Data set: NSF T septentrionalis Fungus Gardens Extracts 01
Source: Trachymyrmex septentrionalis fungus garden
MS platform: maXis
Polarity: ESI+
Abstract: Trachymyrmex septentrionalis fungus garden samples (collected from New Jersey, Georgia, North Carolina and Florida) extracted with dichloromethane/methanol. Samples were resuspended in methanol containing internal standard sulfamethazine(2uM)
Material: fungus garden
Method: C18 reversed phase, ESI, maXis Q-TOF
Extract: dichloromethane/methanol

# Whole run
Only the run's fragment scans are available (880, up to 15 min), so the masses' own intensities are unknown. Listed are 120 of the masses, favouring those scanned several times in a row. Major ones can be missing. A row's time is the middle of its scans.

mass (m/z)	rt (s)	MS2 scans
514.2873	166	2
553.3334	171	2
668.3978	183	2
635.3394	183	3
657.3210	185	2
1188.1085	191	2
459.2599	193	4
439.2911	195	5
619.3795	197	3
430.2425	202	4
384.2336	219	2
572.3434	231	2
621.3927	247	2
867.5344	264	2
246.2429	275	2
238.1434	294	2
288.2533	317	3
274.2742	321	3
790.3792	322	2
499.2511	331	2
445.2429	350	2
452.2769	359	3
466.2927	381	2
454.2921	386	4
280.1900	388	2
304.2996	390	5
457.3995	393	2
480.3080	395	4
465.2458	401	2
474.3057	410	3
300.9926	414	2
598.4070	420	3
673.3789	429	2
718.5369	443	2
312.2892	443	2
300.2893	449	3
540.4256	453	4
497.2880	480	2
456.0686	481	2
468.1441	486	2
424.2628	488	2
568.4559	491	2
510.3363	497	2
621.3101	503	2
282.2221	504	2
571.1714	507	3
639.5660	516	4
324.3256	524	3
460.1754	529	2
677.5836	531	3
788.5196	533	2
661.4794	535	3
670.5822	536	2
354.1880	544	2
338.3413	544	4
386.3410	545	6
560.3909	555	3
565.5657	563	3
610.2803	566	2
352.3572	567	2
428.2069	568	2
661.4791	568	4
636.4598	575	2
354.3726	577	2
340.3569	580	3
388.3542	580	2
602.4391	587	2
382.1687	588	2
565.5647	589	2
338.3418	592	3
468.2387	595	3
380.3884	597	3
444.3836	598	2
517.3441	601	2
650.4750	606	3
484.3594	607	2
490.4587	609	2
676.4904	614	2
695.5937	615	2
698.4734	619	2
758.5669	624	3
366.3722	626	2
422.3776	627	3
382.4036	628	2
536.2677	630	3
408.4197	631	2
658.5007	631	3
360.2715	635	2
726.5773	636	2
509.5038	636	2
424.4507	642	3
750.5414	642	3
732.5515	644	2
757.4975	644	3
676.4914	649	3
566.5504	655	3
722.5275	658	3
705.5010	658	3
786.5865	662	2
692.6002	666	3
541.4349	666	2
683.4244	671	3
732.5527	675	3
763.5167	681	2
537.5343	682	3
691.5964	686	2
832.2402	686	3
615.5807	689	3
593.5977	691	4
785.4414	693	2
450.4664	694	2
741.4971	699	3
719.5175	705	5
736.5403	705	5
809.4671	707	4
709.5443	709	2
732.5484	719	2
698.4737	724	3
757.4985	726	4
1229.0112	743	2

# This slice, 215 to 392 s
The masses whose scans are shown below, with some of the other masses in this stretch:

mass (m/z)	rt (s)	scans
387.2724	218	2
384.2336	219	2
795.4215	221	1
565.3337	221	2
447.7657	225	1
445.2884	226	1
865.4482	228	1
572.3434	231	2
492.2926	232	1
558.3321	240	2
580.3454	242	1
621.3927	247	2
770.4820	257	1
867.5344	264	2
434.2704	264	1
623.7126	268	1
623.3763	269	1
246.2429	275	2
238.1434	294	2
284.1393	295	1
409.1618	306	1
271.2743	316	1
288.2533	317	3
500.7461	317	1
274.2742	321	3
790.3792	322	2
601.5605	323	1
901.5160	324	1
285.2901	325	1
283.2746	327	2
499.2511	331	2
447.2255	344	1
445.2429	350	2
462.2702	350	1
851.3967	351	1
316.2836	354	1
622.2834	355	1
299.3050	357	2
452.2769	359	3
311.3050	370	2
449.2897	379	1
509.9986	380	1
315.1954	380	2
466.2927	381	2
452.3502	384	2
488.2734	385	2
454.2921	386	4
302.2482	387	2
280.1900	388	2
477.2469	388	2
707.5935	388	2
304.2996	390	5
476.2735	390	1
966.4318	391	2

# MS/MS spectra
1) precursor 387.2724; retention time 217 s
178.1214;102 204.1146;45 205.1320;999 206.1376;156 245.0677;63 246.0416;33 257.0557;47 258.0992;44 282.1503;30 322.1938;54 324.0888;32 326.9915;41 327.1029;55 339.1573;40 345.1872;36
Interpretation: Tentative composition C20H36N4NaO2+. This scan alone may not settle the call.

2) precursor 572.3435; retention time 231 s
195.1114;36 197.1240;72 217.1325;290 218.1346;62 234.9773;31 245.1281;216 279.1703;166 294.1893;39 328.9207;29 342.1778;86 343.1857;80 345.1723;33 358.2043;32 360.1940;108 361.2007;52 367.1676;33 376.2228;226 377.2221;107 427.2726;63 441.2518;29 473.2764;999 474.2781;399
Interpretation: Tentative composition C30H46N5O6+. This scan alone may not settle the call. (p = 0.69).
Fragment ions:
  473.2764 C25H37N4O5+
  377.2221 C24H29N2O2+
  376.2228 C20H30N3O4+
  361.2007 C21H29O5+
  360.1940 C21H28O5+•
  343.1857 C16H27N2O6+
  342.1778 C14H24N5O5+
  279.1703 C15H23N2O3+
  245.1281 C14H17N2O2+
  217.1325 C13H17N2O+
  197.1240 C5H17N4O4+

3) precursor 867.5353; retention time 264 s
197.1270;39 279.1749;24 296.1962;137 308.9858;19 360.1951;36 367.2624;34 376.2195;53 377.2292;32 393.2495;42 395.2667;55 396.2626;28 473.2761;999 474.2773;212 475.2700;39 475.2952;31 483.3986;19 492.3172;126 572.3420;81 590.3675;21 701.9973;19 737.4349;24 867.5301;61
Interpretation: C45H71N8O9+; most likely C45H70N8O9 as [M+H]+. No structure assigned. (p = 0.77).
Fragment ions:
  867.5301 C45H71N8O9+ precursor
  376.2195 C15H30N5O6+
  296.1962 C15H26N3O3+

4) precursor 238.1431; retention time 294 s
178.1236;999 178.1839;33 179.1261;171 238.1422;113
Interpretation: The ion is C13H20NO3+. This scan alone may not settle the call.

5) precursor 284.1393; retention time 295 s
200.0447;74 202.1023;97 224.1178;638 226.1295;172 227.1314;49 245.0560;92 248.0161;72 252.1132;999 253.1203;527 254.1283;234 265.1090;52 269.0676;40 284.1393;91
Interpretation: Tentative composition C16H18N3O2+. (p = 0.62).
Fragment ions:
  284.1393 C16H18N3O2+ precursor
  254.1283 C15H16N3O+
  253.1203 C15H15N3O+•
  252.1132 C15H14N3O+
  224.1178 C14H14N3+
  200.0447 C10H6N3O2+

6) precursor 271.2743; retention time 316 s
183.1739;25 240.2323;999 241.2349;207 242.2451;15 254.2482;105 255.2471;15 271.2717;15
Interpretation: C16H35N2O+; most likely C16H34N2O as [M+H]+. No structure assigned. (p = 1.00).
Fragment ions:
  271.2717 C16H35N2O+ precursor
  254.2482 C16H32NO+
  240.2323 C15H30NO+

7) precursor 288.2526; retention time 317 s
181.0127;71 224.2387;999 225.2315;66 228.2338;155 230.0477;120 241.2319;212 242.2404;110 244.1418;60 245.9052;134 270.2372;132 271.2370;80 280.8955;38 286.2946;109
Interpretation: Tentative composition C16H34NO3+.

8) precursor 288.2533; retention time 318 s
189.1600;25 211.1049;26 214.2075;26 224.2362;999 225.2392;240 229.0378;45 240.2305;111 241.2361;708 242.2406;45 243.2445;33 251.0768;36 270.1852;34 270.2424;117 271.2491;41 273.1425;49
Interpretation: The ion is C16H34NO3+. This scan alone may not settle the call. (p = 0.91).
Fragment ions:
  270.2424 C16H32NO2+
  224.2362 C15H30N+

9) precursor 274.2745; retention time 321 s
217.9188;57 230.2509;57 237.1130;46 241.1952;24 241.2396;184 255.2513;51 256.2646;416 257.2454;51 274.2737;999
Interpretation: Tentative composition C16H36NO2+. This scan alone may not settle the call.

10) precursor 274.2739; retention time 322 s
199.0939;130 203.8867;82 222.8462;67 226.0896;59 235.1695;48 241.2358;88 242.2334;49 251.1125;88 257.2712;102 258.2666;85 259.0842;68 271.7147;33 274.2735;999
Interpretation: Tentative composition C16H36NO2+.

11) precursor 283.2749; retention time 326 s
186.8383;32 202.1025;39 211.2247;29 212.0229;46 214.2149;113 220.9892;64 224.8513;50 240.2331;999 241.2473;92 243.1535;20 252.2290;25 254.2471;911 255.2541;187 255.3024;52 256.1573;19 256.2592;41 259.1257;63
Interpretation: C17H35N2O+; most likely C17H34N2O as [M+H]+. No structure assigned. This scan alone may not settle the call. (p = 0.76).
Fragment ions:
  254.2471 C16H32NO+
  240.2331 C15H30NO+

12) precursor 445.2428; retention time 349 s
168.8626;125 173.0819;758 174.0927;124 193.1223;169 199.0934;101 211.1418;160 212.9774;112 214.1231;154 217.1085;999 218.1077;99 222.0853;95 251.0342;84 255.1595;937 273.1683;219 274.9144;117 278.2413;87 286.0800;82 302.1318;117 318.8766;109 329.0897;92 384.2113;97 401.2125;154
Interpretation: The ion is C22H37O9+. This ion alone may not settle the call.

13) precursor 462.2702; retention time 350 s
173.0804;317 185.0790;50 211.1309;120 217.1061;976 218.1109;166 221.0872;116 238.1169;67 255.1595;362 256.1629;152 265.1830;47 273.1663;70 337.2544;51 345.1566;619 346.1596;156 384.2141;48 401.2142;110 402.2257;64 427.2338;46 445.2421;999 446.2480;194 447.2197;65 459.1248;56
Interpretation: C22H40NO9+; most likely C22H36O9 as [M+NH4]+. No structure assigned. (p = 0.92).
Fragment ions:
  445.2421 C22H37O9+
  427.2338 C22H35O8+
  255.1595 C14H23O4+
  217.1061 C10H17O5+
  173.0804 C8H13O4+

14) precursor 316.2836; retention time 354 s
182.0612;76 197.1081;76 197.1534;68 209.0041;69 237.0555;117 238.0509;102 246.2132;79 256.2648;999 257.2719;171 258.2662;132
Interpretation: Tentative composition C18H38NO3+.

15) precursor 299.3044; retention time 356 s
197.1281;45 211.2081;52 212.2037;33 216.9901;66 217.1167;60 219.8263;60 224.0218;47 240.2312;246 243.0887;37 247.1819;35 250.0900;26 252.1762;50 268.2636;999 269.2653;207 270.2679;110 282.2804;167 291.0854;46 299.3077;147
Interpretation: C18H39N2O+; most likely C18H38N2O as [M+H]+. No structure assigned. This scan alone may not settle the call. (p = 0.74).
Fragment ions:
  299.3077 C18H39N2O+ precursor
  268.2636 C17H34NO+
  240.2312 C15H30NO+

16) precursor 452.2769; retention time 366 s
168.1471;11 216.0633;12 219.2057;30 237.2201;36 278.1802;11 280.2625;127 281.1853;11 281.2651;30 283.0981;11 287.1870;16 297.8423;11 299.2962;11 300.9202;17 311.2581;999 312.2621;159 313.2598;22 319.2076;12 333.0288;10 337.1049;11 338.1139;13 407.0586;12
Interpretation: [M+H]+ of LPE 16:1, C21H42NO7P (rule-based lipid annotation). Double-bond position and branching are not determined.
Fragment ions:
  311.2581 C19H35O3+
  280.2625 C18H34NO+

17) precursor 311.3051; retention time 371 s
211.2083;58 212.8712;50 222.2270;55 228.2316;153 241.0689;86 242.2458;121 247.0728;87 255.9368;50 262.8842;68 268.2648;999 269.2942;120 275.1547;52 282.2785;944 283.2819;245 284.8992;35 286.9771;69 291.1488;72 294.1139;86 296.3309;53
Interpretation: The ion is C19H39N2O+. This ion alone may not settle the call.

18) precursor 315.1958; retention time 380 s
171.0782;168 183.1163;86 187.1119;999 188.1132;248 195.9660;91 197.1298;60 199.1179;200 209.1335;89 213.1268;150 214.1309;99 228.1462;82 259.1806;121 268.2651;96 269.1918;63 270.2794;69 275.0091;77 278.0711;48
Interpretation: Tentatively CC(C)c1ccc2c(c1)C(=O)CC1C(C)(C(=O)O)CCCC21C (C20H26O3, [M+H]+). (p = 0.57).
Candidates for C20H26O3 [M+H]+, with the chance of each:
  0.57 CC(C)c1ccc2c(c1)C(=O)CC1C(C)(C(=O)O)CCCC21C
  0.43 not listed
Fragment ions:
  213.1268 C15H17O+
  187.1119 C13H15O+
  183.1163 C14H15+

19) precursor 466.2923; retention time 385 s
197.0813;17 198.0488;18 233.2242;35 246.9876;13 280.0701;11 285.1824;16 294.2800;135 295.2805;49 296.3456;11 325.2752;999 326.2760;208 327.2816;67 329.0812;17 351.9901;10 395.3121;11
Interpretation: lysophosphatidylethanolamine; LPE 17:1; C22H44NO7P; [M+H]+.
Fragment ions:
  294.2800 C19H36NO+

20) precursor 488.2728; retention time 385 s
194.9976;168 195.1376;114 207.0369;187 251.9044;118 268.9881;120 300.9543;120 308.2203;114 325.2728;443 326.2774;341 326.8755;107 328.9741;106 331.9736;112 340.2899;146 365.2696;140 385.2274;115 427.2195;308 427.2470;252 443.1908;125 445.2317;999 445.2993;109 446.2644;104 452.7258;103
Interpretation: Appears at about the same time as scan 19, and together they fit one molecule, C22H44NO7P, as [M+H]+ there and [M+Na]+ here. Probably LPE 17:1, C22H44NO7P, as [M+Na]+. (p = 0.74).
Fragment ions:
  446.2644 C20H42NNaO6P+
  445.2317 C20H39NaO7P+
  325.2728 C20H37O3+
  195.1376 C12H19O2+

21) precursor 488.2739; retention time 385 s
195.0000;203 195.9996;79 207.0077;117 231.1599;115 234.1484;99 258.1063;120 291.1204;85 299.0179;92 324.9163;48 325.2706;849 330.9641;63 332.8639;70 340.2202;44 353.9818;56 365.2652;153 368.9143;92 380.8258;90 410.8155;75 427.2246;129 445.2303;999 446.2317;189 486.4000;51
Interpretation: Comes out with scan 19, and together they fit one molecule, C22H44NO7P, as [M+H]+ there and [M+Na]+ here. Probably LPE 17:1, C22H44NO7P, as [M+Na]+. (p = 0.81).
Fragment ions:
  445.2303 C20H39NaO7P+
  365.2652 C20H38NaO4+
  325.2706 C18H38NaO3+
  234.1484 C14H20NO2+
  231.1599 C12H23O4+

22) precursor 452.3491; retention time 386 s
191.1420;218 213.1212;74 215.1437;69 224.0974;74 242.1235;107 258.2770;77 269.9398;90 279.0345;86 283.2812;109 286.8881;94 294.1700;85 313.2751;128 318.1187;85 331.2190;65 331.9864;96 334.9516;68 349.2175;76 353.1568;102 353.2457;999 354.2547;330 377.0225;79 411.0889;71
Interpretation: Tentative composition C23H51NO5P+. May be an in-source fragment. (p = 0.53).
Fragment ions:
  353.2457 C17H38O5P+
  313.2751 C22H35N+•
  215.1437 C15H19O+
  191.1420 C13H19O+

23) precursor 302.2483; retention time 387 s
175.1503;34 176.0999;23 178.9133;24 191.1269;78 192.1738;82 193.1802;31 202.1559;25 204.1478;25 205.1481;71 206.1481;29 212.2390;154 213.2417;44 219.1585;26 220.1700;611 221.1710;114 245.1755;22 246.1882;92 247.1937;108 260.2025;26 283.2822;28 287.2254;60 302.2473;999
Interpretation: C20H32NO+; most likely C20H31NO as [M+H]+. No structure assigned. This scan alone may not settle the call. (p = 0.74).
Fragment ions:
  302.2473 C20H32NO+ precursor
  247.1937 C16H25NO+•
  220.1700 C14H22NO+
  192.1738 C13H22N+

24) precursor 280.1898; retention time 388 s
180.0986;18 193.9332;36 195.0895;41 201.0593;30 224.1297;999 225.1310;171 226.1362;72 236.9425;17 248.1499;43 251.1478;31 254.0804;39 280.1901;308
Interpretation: Tentative composition C16H26NO3+. This scan alone may not settle the call.

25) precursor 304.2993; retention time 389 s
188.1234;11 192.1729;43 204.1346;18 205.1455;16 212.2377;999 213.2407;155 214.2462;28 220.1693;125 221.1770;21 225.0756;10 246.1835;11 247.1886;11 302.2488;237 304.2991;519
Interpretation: The ion is C21H38N+. This scan alone may not settle the call. (p = 0.94).
Fragment ions:
  304.2991 C21H38N+ precursor
  212.2377 C14H30N+

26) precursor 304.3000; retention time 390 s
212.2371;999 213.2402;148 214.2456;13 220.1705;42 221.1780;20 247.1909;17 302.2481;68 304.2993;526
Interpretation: The ion is C21H38N+. (p = 0.98). Likely class: Benzene and substituted derivatives. This scan alone may not settle the call.
Fragment ions:
  304.2993 C21H38N+ precursor
  212.2371 C14H30N+

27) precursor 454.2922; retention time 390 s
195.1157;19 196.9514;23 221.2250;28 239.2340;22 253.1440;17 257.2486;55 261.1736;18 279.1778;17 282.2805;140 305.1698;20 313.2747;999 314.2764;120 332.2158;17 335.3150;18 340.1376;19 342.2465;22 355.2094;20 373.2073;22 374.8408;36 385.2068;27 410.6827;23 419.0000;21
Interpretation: Level 3: LPE 16:0 | C21H44NO7P | [M+H]+. Branching and the place of the chain on the backbone are not determined.
Fragment ions:
  313.2747 C19H37O3+

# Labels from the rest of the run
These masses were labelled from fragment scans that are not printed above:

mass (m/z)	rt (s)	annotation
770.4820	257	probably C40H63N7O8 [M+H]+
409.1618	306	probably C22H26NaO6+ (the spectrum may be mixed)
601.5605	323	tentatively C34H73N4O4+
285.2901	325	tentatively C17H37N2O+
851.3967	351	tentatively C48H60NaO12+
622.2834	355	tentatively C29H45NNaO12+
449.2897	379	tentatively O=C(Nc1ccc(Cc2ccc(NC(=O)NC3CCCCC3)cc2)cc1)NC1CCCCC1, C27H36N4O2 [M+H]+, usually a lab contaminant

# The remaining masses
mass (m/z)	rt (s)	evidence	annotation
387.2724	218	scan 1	tentatively C20H36N4NaO2+
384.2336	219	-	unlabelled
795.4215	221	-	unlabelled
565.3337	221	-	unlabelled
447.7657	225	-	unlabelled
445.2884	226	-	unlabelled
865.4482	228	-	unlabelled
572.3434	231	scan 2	tentatively C30H46N5O6+
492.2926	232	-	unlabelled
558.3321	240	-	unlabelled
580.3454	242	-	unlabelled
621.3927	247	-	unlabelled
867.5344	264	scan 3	probably C45H70N8O9 [M+H]+
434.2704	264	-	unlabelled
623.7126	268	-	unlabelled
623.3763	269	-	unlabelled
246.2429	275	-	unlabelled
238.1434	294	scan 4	probably C13H20NO3+
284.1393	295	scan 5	tentatively C16H18N3O2+
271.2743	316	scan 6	probably C16H34N2O [M+H]+
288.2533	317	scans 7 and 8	tentatively C16H34NO3+
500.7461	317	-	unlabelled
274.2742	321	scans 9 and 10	tentatively C16H36NO2+
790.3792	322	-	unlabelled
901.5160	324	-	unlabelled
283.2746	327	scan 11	probably C17H34N2O [M+H]+
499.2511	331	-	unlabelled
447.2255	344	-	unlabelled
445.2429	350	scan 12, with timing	probably [M+H]+ of the molecule that gives 462.2702 (C22H36O9)
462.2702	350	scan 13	probably C22H36O9 [M+NH4]+
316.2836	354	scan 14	tentatively C18H38NO3+
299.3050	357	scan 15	probably C18H38N2O [M+H]+
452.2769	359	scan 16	LPE 16:1, C21H42NO7P [M+H]+
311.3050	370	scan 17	probably C19H39N2O+
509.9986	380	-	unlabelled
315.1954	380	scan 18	tentatively CC(C)c1ccc2c(c1)C(=O)CC1C(C)(C(=O)O)CCCC21C, C20H26O3 [M+H]+
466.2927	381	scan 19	LPE 17:1, C22H44NO7P [M+H]+
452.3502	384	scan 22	tentatively C23H51NO5P+
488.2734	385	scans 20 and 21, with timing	probably [M+Na]+ of the molecule that gives 466.2927 (LPE 17:1)
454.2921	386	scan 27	LPE 16:0, C21H44NO7P [M+H]+
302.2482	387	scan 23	probably C20H31NO [M+H]+
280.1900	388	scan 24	tentatively C16H26NO3+
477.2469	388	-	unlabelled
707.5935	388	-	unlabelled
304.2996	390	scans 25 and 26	probably C21H38N+
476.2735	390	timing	probably [M+Na]+ of the molecule that gives 454.2921 (LPE 16:0)
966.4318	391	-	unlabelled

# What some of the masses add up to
- At 350 s, 2 masses probably come from one molecule, C22H36O9: 462.2702 [M+NH4]+ and 445.2429 [M+H]+.
- At 381 s, 2 masses probably come from one molecule, LPE 17:1 (C22H44NO7P): 466.2927 [M+H]+ and 488.2734 [M+Na]+.
- At 386 s, 2 masses probably come from one molecule, LPE 16:0 (C21H44NO7P): 454.2921 [M+H]+ and 476.2735 [M+Na]+.